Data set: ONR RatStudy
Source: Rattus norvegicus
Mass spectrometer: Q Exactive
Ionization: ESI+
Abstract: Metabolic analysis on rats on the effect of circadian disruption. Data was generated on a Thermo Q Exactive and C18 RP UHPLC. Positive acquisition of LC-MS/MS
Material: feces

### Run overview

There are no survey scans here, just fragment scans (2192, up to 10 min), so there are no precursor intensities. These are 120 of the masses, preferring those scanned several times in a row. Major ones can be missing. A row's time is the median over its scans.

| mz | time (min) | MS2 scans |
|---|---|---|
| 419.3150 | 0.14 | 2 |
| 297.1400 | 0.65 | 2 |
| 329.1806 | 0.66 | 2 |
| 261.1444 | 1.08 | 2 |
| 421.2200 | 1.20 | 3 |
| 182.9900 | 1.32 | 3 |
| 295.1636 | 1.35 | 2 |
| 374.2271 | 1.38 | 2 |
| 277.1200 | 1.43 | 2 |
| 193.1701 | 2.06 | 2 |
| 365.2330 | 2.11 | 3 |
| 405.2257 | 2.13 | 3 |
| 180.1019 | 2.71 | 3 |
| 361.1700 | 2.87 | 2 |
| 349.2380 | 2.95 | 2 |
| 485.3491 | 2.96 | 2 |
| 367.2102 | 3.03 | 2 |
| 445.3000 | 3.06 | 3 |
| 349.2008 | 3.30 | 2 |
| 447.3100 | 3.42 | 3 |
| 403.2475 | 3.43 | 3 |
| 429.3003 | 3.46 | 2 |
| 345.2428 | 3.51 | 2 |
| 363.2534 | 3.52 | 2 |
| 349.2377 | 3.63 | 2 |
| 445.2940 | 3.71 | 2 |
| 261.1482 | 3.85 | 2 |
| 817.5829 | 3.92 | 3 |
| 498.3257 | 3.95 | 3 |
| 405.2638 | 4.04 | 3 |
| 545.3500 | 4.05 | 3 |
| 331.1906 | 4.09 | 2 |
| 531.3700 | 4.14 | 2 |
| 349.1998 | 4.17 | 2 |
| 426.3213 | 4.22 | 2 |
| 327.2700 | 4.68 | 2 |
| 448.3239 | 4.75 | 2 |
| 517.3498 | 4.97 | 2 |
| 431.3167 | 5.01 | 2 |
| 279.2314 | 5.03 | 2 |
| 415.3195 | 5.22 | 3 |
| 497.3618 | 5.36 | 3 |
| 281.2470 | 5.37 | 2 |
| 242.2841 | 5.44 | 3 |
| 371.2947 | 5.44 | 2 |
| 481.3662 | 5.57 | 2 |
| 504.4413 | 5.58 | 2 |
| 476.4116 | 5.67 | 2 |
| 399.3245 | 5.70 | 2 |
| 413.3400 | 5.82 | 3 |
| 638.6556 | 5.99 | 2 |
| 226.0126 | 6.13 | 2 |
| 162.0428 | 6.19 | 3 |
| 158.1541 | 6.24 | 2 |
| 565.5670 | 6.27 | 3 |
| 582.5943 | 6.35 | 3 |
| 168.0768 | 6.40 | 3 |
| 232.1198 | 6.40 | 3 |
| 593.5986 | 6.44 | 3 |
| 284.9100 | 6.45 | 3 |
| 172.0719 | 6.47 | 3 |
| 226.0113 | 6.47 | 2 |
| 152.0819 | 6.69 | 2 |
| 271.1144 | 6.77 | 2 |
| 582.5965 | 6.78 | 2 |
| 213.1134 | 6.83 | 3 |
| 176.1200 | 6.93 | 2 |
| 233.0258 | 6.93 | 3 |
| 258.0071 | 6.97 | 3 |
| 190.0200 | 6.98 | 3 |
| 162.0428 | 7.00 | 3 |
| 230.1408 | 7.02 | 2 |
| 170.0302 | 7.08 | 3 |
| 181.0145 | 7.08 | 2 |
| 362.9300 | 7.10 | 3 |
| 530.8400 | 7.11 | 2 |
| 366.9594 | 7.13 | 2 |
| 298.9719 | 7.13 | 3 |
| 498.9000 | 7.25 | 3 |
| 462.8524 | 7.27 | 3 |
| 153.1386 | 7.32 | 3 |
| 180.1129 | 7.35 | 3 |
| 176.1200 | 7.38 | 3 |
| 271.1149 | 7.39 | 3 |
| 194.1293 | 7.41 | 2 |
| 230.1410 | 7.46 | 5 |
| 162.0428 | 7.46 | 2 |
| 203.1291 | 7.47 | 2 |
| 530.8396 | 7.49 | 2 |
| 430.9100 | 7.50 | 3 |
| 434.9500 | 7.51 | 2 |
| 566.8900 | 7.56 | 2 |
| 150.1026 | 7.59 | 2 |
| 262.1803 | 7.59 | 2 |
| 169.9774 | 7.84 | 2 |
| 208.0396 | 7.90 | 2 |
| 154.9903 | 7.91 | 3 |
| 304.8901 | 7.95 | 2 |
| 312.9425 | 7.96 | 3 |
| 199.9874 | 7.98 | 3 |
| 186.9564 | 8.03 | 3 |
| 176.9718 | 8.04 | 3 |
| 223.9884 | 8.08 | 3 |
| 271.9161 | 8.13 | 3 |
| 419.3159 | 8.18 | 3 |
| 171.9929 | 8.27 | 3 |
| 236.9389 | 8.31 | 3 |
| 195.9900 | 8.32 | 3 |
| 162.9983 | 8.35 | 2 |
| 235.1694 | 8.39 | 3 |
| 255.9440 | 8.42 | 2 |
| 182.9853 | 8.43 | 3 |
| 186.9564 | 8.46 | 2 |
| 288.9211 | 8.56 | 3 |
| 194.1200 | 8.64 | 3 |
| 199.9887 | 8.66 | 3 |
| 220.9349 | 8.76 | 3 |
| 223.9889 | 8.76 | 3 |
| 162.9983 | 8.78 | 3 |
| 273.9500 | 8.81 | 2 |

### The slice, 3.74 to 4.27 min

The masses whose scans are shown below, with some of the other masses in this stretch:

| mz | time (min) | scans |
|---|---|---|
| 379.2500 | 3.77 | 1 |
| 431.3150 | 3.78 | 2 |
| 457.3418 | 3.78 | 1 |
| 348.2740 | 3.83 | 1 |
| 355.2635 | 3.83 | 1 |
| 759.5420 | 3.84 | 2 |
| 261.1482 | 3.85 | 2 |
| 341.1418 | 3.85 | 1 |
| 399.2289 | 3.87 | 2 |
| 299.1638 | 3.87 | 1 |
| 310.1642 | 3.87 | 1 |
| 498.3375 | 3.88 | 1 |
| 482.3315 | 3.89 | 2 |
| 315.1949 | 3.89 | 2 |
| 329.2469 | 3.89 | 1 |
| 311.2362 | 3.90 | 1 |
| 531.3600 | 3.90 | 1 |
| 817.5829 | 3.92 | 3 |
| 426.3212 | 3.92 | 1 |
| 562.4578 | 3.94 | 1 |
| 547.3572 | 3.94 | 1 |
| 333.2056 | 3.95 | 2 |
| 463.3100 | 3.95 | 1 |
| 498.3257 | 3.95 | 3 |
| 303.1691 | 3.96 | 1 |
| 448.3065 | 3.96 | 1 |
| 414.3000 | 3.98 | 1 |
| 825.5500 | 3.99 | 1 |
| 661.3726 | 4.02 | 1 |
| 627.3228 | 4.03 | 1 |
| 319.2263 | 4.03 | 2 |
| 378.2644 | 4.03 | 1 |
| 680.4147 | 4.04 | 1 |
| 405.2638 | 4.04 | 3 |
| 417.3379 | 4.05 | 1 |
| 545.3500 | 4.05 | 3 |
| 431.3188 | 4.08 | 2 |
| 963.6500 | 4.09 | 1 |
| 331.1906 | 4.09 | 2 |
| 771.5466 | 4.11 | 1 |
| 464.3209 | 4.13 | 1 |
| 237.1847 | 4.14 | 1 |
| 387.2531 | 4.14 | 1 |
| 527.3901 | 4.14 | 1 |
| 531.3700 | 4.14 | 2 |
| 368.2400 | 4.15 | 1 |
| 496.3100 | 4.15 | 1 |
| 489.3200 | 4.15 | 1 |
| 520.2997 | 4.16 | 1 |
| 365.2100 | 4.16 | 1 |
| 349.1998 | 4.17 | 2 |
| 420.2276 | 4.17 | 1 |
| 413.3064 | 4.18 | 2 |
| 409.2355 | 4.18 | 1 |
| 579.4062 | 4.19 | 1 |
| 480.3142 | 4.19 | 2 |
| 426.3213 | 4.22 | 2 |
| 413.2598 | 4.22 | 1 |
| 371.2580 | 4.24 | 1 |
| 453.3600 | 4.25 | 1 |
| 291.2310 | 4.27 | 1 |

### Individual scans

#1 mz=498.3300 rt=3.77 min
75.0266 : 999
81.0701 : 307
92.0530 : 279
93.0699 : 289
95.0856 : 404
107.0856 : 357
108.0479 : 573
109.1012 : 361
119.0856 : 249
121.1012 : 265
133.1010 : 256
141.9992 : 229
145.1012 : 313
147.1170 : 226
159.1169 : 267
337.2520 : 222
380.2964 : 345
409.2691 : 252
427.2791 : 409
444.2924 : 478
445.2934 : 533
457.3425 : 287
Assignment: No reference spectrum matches. No formula scored well. Fragments with one fitting formula: 159.1169 C12H15+, 147.1170 C11H15+, 145.1012 C11H13+, 133.1010 C10H13+, 121.1012 C9H13+, 119.0856 C9H11+, 109.1012 C8H13+, 107.0856 C8H11+, 95.0856 C7H11+, 93.0699 C7H9+, 81.0701 C6H9+.

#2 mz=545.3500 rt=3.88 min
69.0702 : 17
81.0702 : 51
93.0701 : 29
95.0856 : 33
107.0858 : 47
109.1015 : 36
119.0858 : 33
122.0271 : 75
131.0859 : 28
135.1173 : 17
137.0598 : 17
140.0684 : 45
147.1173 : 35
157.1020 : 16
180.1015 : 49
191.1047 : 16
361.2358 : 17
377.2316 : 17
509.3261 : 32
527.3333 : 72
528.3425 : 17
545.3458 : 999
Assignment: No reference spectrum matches. No formula scored well. Fragments with one fitting formula: 157.1020 C12H13+, 147.1173 C11H15+, 135.1173 C10H15+, 131.0859 C10H11+, 119.0858 C9H11+, 109.1015 C8H13+, 107.0858 C8H11+, 95.0856 C7H11+, 93.0701 C7H9+, 81.0702 C6H9+, 69.0702 C5H9+.

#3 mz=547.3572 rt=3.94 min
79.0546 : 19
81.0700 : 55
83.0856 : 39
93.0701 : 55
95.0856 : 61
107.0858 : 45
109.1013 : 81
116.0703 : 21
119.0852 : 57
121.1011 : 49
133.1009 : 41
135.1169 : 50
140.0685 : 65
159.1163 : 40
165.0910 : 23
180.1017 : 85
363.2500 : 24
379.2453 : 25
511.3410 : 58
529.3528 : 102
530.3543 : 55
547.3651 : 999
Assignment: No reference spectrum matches. No formula scored well. Fragments with one fitting formula: 159.1163 C12H15+, 135.1169 C10H15+, 133.1009 C10H13+, 121.1011 C9H13+, 119.0852 C9H11+, 116.0703 C5H10NO2+, 109.1013 C8H13+, 107.0858 C8H11+, 95.0856 C7H11+, 93.0701 C7H9+, 83.0856 C6H11+, 81.0700 C6H9+, 79.0546 C6H7+.

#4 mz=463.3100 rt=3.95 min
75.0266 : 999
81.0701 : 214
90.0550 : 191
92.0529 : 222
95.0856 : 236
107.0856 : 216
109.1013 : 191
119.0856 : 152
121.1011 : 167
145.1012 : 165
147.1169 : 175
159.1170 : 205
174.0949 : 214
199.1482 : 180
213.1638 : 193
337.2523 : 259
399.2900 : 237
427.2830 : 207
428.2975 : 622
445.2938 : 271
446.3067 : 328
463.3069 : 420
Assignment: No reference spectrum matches. No formula scored well. Fragments with one fitting formula: 159.1170 C12H15+, 147.1169 C11H15+, 145.1012 C11H13+, 121.1011 C9H13+, 119.0856 C9H11+, 109.1013 C8H13+, 107.0856 C8H11+, 95.0856 C7H11+, 90.0550 C3H8NO2+, 81.0701 C6H9+.

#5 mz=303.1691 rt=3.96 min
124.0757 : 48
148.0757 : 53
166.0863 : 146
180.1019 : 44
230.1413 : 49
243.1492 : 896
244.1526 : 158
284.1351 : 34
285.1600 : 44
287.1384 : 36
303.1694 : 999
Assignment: Ion formula C17H23N2O3+; adduct and structure open. Class: Tetrapyrroles and derivatives. May be an in-source fragment.
Peaks:
124.0757 = C7H10NO+
148.0757 = C9H10NO+
166.0863 = C9H12NO2+
180.1019 = C10H14NO2+
243.1492 = C15H19N2O+ (C2H4O2 lost)
285.1600 = C17H21N2O2+ (H2O lost)
287.1384 = C16H19N2O3+ (CH4 lost)
303.1694 = C17H23N2O3+ precursor

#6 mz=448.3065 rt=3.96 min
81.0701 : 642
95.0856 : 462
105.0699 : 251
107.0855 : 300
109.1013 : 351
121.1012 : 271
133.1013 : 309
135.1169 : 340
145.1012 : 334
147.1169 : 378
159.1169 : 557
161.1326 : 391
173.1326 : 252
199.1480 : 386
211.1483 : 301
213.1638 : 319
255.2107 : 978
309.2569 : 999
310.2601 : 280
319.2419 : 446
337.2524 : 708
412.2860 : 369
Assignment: Ion formula probably C24H43NNaO5+. Another ion of the same compound would help confirm this.
Peaks:
81.0701 = C6H9+
95.0856 = C7H11+
105.0699 = C8H9+
107.0855 = C8H11+
109.1013 = C8H13+
121.1012 = C9H13+
133.1013 = C10H13+
135.1169 = C10H15+
145.1012 = C11H13+
147.1169 = C11H15+
159.1169 = C12H15+
161.1326 = C12H17+
173.1326 = C13H17+
199.1480 = C15H19+
211.1483 = C16H19+
213.1638 = C16H21+

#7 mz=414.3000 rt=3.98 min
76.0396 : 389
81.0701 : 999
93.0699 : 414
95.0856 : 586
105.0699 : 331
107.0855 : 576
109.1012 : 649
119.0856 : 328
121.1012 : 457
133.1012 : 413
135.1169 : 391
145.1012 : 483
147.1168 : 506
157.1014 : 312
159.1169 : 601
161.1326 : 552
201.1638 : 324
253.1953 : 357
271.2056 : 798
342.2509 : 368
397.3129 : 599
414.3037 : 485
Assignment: Ion formula C26H40NO3+; adduct and structure open. Class: Steroids and steroid derivatives.
Peaks:
76.0396 = C2H6NO2+
81.0701 = C6H9+
93.0699 = C7H9+
95.0856 = C7H11+
105.0699 = C8H9+
107.0855 = C8H11+
109.1012 = C8H13+
119.0856 = C9H11+
121.1012 = C9H13+
133.1012 = C10H13+
135.1169 = C10H15+
145.1012 = C11H13+
147.1168 = C11H15+
157.1014 = C12H13+
159.1169 = C12H15+
161.1326 = C12H17+
201.1638 = C15H21+
253.1953 = C19H25+
271.2056 = C19H27O+
414.3037 = C26H40NO3+ precursor

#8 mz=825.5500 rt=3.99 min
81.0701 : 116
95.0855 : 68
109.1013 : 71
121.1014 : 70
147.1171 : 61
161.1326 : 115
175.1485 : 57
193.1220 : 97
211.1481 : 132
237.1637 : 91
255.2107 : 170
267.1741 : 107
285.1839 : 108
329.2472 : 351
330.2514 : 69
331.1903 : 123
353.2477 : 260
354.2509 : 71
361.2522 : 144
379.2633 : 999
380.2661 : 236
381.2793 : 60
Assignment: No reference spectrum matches. No formula scored well. Fragments with one fitting formula: 161.1326 C12H17+, 147.1171 C11H15+, 121.1014 C9H13+, 109.1013 C8H13+, 95.0855 C7H11+, 81.0701 C6H9+.

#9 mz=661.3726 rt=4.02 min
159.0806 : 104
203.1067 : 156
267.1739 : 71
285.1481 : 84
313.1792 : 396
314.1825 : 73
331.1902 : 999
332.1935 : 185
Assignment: Ion formula C40H53O8+; adduct and structure open.
Peaks:
159.0806 = C11H11O+
203.1067 = C13H15O2+
267.1739 = C19H23O+
285.1481 = C18H21O3+
313.1792 = C20H25O3+
331.1902 = C20H27O4+

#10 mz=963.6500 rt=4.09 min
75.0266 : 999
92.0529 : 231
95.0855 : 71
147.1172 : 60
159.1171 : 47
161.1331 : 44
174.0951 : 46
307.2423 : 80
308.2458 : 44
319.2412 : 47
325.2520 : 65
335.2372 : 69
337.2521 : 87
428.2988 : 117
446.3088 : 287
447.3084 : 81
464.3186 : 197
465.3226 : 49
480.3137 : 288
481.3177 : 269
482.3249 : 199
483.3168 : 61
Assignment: Ion C54H95N2O8S2+, likely [2M+H]+ of C27H47NO4S; structure open. Another ion of the same compound would help confirm this.
Peaks:
75.0266 = C3H7S+
92.0529 = C3H10NS+
95.0855 = C7H11+
147.1172 = C11H15+
159.1171 = C12H15+
161.1331 = C12H17+
174.0951 = C8H16NOS+
325.2520 = C23H33O+

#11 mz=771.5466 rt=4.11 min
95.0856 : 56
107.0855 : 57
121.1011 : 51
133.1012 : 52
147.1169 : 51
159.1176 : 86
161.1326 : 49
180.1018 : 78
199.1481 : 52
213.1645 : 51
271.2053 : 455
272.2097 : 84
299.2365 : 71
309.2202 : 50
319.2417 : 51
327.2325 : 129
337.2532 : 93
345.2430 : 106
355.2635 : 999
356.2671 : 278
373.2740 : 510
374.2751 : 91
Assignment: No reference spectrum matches. No formula scored well. Fragments with one fitting formula: 159.1176 C12H15+, 147.1169 C11H15+, 133.1012 C10H13+, 121.1011 C9H13+, 107.0855 C8H11+, 95.0856 C7H11+.

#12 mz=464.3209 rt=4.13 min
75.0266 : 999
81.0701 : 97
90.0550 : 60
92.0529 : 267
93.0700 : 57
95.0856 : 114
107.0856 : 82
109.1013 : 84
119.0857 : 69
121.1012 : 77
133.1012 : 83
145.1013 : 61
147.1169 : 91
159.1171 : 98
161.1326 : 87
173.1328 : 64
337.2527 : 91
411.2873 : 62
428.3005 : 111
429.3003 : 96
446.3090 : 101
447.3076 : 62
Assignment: Elutes with scan 10, and together they fit one molecule, C27H47NO4S, as [2M+H]+ there and [M+H-H2O]+ here. The ion is then C27H46NO3S+.
Peaks:
75.0266 = C3H7S+
81.0701 = C6H9+
92.0529 = C3H10NS+
93.0700 = C7H9+
95.0856 = C7H11+
107.0856 = C8H11+
109.1013 = C8H13+
119.0857 = C9H11+
121.1012 = C9H13+
133.1012 = C10H13+
145.1013 = C11H13+
147.1169 = C11H15+
159.1171 = C12H15+
161.1326 = C12H17+
173.1328 = C13H17+
337.2527 = C24H33O+
428.3005 = C27H42NOS+ (2 H2O lost)
446.3090 = C27H44NO2S+ (H2O lost)

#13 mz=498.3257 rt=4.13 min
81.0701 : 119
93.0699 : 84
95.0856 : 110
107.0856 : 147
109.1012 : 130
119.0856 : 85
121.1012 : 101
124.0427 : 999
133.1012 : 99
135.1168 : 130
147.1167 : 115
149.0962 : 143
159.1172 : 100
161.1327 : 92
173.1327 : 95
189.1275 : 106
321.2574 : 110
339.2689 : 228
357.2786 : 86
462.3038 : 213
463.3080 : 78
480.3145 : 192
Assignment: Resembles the [M+H]+ spectrum of Taurodeoxycholic acid (CC(CCC(=O)NCCS(=O)(=O)O)C1CCC2C3CCC4CC(O)CCC4(C)C3CC(O)C12C, m/z 500.3040); the precursor differs by +CH2 -O. That gives C27H47NO5S ([M+H]+). The formula is firmer than the structure.
Peaks:
81.0701 = C6H9+
93.0699 = C7H9+
95.0856 = C7H11+
107.0856 = C8H11+
109.1012 = C8H13+
119.0856 = C9H11+
121.1012 = C9H13+
124.0427 = C3H10NO2S+
133.1012 = C10H13+
135.1168 = C10H15+
147.1167 = C11H15+
159.1172 = C12H15+
161.1327 = C12H17+
173.1327 = C13H17+
321.2574 = C24H33+
339.2689 = C24H35O+
462.3038 = C27H44NO3S+ (2 H2O lost)
480.3145 = C27H46NO4S+ (H2O lost)

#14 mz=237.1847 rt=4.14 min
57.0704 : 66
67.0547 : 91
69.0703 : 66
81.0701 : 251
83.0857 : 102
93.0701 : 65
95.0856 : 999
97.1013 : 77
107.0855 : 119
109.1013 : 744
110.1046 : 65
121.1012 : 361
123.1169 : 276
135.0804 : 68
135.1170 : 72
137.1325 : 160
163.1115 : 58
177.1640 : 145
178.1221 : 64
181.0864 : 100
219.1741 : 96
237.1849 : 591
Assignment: Ion C15H25O2+, likely [M+H]+ of C15H24O2; structure open.
Peaks:
57.0704 = C4H9+
67.0547 = C5H7+
69.0703 = C5H9+
81.0701 = C6H9+
83.0857 = C6H11+
93.0701 = C7H9+
95.0856 = C7H11+
97.1013 = C7H13+
107.0855 = C8H11+
109.1013 = C8H13+
121.1012 = C9H13+
123.1169 = C9H15+
135.0804 = C9H11O+
135.1170 = C10H15+
137.1325 = C10H17+
163.1115 = C11H15O+ (C4H10O lost)
177.1640 = C13H21+ (C2H4O2 lost)
219.1741 = C15H23O+ (H2O lost)
237.1849 = C15H25O2+ precursor
Ranked candidates for C15H24O2 [M+H]+:
farnesoic acid, CC(C)=CCCC(C)=CCCC(C)=CC(=O)O: 0.05
Sanghuanglin, C=C1CCCC(C)(C)C1CCC(C)=CC(=O)O: 0.05
not listed: 0.90

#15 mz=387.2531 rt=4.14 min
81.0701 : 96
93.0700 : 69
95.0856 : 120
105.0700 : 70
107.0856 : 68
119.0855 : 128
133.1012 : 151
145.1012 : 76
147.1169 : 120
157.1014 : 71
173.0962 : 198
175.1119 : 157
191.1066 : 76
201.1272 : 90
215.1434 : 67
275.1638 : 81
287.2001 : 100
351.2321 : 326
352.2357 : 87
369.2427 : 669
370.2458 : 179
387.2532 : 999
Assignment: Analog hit: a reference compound | CC(CCC(=O)O)C1CCC2C3C(=O)CC4CC(=O)CCC4(C)C3CCC12C | [M+H-H2O]+ | delta +15.9949 | +O. Ion formula C24H35O4+. The link is tentative.
Peaks:
105.0700 = C8H9+
107.0856 = C8H11+
119.0855 = C9H11+
133.1012 = C10H13+
145.1012 = C11H13+
147.1169 = C11H15+
157.1014 = C12H13+
173.0962 = C12H13O+
175.1119 = C12H15O+
191.1066 = C12H15O2+
201.1272 = C14H17O+
215.1434 = C15H19O+
351.2321 = C24H31O2+ (2 H2O lost)
369.2427 = C24H33O3+ (H2O lost)
387.2532 = C24H35O4+ precursor

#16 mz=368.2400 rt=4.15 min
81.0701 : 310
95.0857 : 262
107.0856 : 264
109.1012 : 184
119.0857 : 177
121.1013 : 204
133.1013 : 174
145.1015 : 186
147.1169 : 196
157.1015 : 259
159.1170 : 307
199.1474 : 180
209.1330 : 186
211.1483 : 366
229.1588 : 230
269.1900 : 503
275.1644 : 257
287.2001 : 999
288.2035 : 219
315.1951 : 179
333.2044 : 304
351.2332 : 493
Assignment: Ion C20H34NO5+, likely [M+NH4]+ of C20H30O5; structure open.
Peaks:
81.0701 = C6H9+
95.0857 = C7H11+
107.0856 = C8H11+
109.1012 = C8H13+
119.0857 = C9H11+
121.1013 = C9H13+
133.1013 = C10H13+
145.1015 = C11H13+
147.1169 = C11H15+
157.1015 = C12H13+
159.1170 = C12H15+
199.1474 = C15H19+
269.1900 = C19H25O+
275.1644 = C17H23O3+
287.2001 = C19H27O2+
315.1951 = C20H27O3+ (2 H2O + NH3 lost)
333.2044 = C20H29O4+ (H2O + NH3 lost)

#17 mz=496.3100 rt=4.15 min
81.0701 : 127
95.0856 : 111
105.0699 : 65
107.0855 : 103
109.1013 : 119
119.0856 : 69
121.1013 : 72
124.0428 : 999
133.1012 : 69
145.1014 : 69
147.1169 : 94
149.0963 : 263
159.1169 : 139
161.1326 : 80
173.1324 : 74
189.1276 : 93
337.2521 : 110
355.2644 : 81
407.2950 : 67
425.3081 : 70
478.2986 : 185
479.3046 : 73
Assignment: Level 3: related to the [M+H-H2O]+ ion of taurohyocholic acid, CC(CCC(=O)NCCS(=O)(=O)O)C1CCC2C3C(O)C(O)C4CC(O)CCC4(C)C3CCC12C, with +CH2 -O (-1.9793 Da). That gives C27H46NO5S+. The link is tentative.
Peaks:
81.0701 = C6H9+
95.0856 = C7H11+
105.0699 = C8H9+
107.0855 = C8H11+
109.1013 = C8H13+
119.0856 = C9H11+
121.1013 = C9H13+
124.0428 = C3H10NO2S+
133.1012 = C10H13+
145.1014 = C11H13+
147.1169 = C11H15+
159.1169 = C12H15+
161.1326 = C12H17+
173.1324 = C13H17+
337.2521 = C24H33O+

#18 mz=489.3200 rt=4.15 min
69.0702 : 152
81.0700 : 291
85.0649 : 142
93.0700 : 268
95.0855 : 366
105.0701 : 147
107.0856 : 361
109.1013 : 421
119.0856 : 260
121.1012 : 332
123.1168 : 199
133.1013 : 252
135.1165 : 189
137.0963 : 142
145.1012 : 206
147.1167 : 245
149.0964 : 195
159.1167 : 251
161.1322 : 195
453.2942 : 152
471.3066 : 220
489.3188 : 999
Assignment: Ion C27H46NaO6+, likely [M+Na]+ of C27H46O6; structure open.
Peaks:
69.0702 = C5H9+
81.0700 = C6H9+
85.0649 = C5H9O+
93.0700 = C7H9+
95.0855 = C7H11+
105.0701 = C8H9+
107.0856 = C8H11+
109.1013 = C8H13+
119.0856 = C9H11+
121.1012 = C9H13+
123.1168 = C9H15+
133.1013 = C10H13+
135.1165 = C10H15+
137.0963 = C9H13O+
145.1012 = C11H13+
147.1167 = C11H15+
149.0964 = C10H13O+
159.1167 = C12H15+
161.1322 = C12H17+
471.3066 = C27H44NaO5+ (H2O lost)
489.3188 = C27H46NaO6+ precursor

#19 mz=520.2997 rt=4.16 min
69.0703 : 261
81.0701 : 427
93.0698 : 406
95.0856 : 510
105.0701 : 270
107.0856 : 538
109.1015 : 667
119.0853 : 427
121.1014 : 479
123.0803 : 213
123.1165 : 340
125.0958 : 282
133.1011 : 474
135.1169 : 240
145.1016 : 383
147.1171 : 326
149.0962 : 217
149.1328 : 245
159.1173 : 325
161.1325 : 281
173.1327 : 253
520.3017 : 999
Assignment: Ion formula probably C22H42N5O9+. This spectrum alone may not be enough to confirm it.
Peaks:
69.0703 = C5H9+
81.0701 = C6H9+
93.0698 = C7H9+
95.0856 = C7H11+
105.0701 = C8H9+
107.0856 = C8H11+
109.1015 = C8H13+
119.0853 = C9H11+
121.1014 = C9H13+
123.0803 = C8H11O+
123.1165 = C9H15+
125.0958 = C8H13O+
133.1011 = C10H13+
135.1169 = C10H15+
145.1016 = C11H13+
147.1171 = C11H15+
149.0962 = C10H13O+
149.1328 = C11H17+
159.1173 = C12H15+
161.1325 = C12H17+
173.1327 = C13H17+
520.3017 = C22H42N5O9+ precursor

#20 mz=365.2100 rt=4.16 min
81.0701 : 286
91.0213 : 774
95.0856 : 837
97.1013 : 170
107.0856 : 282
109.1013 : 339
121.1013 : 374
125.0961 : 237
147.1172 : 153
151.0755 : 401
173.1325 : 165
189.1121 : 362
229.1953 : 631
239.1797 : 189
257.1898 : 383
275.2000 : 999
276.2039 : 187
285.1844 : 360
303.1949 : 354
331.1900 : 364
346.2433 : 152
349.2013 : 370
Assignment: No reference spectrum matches. No formula scored well. Fragments with one fitting formula: 173.1325 C13H17+, 147.1172 C11H15+, 121.1013 C9H13+, 109.1013 C8H13+, 107.0856 C8H11+, 97.1013 C7H13+, 95.0856 C7H11+, 81.0701 C6H9+.

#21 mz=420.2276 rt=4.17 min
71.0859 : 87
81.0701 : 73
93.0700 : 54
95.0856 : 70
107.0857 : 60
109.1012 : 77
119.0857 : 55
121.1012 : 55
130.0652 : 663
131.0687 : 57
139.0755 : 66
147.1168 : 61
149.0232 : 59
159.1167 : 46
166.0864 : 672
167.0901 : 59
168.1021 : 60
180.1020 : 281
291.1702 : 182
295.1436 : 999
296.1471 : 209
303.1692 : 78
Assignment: Ion C25H30N3O3+, likely [M+H]+ of C25H29N3O3; structure open.
Peaks:
71.0859 = C5H11+
81.0701 = C6H9+
93.0700 = C7H9+
95.0856 = C7H11+
107.0857 = C8H11+
109.1012 = C8H13+
119.0857 = C9H11+
121.1012 = C9H13+
130.0652 = C9H8N+
139.0755 = C8H11O2+
147.1168 = C11H15+
149.0232 = C8H5O3+
159.1167 = C12H15+
166.0864 = C9H12NO2+
168.1021 = C9H14NO2+
180.1020 = C10H14NO2+
291.1702 = C16H23N2O3+
295.1436 = C18H19N2O2+
303.1692 = C17H23N2O3+

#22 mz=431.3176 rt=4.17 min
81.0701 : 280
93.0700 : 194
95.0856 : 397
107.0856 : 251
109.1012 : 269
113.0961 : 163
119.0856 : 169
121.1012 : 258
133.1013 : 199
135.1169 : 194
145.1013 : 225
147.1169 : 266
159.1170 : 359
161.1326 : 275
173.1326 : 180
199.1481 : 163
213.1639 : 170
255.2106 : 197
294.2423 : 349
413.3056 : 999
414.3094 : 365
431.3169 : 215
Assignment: [M+H-2H2O]+ of C27H46O6; probably CC(CCCC(CO)C(=O)O)C1CCC2C3C(O)CC4CC(O)CCC4(C)C3CC(O)C12C or a near isomer. Class: Steroids and steroid derivatives.
Peaks:
81.0701 = C6H9+
93.0700 = C7H9+
95.0856 = C7H11+
107.0856 = C8H11+
109.1012 = C8H13+
113.0961 = C7H13O+
119.0856 = C9H11+
121.1012 = C9H13+
133.1013 = C10H13+
135.1169 = C10H15+
145.1013 = C11H13+
147.1169 = C11H15+
159.1170 = C12H15+
161.1326 = C12H17+
173.1326 = C13H17+
199.1481 = C15H19+
213.1639 = C16H21+
255.2106 = C19H27+
413.3056 = C27H41O3+ (H2O lost)
431.3169 = C27H43O4+ precursor
Ranked candidates for C27H46O6 [M+H-2H2O]+:
CC(CCCC(CO)C(=O)O)C1CCC2C3C(O)CC4CC(O)CCC4(C)C3CC(O)C12C: 0.31
CC(CCC(O)C(C)C(=O)O)C1CCC2C3C(O)CC4CC(O)CCC4(C)C3CC(O)C12C: 0.07
CC(CC(O)CC(C)C1CCC2C3C(O)CC4CC(O)CCC4(C)C3CC(O)C12C)C(=O)O: 0.04
not listed: 0.58

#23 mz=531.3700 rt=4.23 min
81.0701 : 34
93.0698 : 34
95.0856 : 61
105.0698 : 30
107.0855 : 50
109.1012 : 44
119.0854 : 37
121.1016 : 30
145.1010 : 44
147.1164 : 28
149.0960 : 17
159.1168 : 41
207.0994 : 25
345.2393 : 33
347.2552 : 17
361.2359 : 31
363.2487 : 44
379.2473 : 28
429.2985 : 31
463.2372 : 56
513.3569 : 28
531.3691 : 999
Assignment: Ion formula probably C32H51O6+. This scan alone may not settle the call.
Peaks:
81.0701 = C6H9+
93.0698 = C7H9+
95.0856 = C7H11+
105.0698 = C8H9+
107.0855 = C8H11+
109.1012 = C8H13+
119.0854 = C9H11+
121.1016 = C9H13+
145.1010 = C11H13+
147.1164 = C11H15+
149.0960 = C10H13O+
159.1168 = C12H15+
361.2359 = C22H33O4+
379.2473 = C22H35O5+
429.2985 = C27H41O4+
513.3569 = C32H49O5+ (H2O lost)
531.3691 = C32H51O6+ precursor

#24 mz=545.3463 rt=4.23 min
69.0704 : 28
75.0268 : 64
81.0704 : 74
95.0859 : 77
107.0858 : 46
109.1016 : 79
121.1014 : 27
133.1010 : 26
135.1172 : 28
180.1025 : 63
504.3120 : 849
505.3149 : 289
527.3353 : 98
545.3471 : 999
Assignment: Ion formula probably C32H49O7+. This scan alone may not settle the call.
Peaks:
81.0704 = C6H9+
95.0859 = C7H11+
107.0858 = C8H11+
109.1016 = C8H13+
504.3120 = C29H44O7+•
527.3353 = C32H47O6+ (H2O lost)
545.3471 = C32H49O7+ precursor

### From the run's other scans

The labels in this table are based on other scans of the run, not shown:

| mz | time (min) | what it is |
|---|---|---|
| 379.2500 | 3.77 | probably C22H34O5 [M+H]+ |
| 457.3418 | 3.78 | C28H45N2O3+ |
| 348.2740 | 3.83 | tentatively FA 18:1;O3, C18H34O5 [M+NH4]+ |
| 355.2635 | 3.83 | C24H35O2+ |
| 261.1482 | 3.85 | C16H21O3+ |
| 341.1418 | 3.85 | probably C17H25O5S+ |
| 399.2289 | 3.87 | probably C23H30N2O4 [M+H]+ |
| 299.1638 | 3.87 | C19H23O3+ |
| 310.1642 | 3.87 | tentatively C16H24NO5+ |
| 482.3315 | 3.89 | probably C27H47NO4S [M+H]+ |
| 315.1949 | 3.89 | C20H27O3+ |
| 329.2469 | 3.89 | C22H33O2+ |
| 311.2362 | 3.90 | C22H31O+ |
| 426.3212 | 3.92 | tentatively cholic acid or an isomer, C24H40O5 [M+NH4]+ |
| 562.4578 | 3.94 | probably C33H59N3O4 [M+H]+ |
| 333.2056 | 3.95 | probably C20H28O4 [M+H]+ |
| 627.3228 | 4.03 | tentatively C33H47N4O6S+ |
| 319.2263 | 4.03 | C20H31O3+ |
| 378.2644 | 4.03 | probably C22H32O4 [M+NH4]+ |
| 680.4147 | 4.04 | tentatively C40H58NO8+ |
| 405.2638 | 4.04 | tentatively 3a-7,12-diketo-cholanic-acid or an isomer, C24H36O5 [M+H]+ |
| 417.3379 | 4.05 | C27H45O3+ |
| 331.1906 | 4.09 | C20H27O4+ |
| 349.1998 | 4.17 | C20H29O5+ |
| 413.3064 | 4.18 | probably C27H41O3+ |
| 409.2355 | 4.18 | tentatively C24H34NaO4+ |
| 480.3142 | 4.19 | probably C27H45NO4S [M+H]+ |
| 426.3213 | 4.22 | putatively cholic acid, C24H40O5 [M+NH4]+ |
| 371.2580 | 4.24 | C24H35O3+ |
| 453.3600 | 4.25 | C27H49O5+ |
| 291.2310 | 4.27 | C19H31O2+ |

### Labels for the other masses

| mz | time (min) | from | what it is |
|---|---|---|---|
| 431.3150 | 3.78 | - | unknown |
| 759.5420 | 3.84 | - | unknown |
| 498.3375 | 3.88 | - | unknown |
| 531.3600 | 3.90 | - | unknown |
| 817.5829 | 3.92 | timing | probably [2M+H]+ of the molecule that gives 426.3212 (tentatively cholic acid or an isomer) |
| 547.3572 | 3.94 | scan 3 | unknown |
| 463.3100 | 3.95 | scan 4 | unknown |
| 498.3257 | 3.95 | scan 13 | probably C27H47NO5S [M+H]+ |
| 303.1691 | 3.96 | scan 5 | C17H23N2O3+ |
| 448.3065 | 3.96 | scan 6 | tentatively C24H43NNaO5+ |
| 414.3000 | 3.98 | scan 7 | C26H40NO3+ |
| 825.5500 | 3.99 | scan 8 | unknown |
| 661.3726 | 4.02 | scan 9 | C40H53O8+ |
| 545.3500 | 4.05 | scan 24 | tentatively C32H49O7+ |
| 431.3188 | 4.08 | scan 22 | likely CC(CCCC(CO)C(=O)O)C1CCC2C3C(O)CC4CC(O)CCC4(C)C3CC(O)C12C or an isomer, C27H46O6 [M+H-2H2O]+ |
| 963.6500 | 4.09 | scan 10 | probably C27H47NO4S [2M+H]+ |
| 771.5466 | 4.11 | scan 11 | unknown |
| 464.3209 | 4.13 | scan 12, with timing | probably [M+H-H2O]+ of the molecule that gives 963.6500 (C27H47NO4S) |
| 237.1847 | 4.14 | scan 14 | probably C15H24O2 [M+H]+ |
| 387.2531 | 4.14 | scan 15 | C24H35O4+ |
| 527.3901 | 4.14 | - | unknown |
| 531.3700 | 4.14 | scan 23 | tentatively C32H51O6+ |
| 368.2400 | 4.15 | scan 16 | probably C20H30O5 [M+NH4]+ |
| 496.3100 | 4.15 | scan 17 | C27H46NO5S+ |
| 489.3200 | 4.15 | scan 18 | probably C27H46O6 [M+Na]+ |
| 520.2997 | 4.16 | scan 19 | tentatively C22H42N5O9+ |
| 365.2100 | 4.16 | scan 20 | unknown |
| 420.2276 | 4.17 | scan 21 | probably C25H29N3O3 [M+H]+ |
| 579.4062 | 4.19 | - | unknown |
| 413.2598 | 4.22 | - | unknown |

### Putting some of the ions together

- At 3.92 min, 2 masses probably come from one molecule, tentatively cholic acid or an isomer (C24H40O5): 426.3212 [M+NH4]+ and 817.5829 [2M+H]+.
- At 4.09 min, 2 masses probably come from one molecule, C27H47NO4S: 963.6500 [2M+H]+ and 464.3209 [M+H-H2O]+.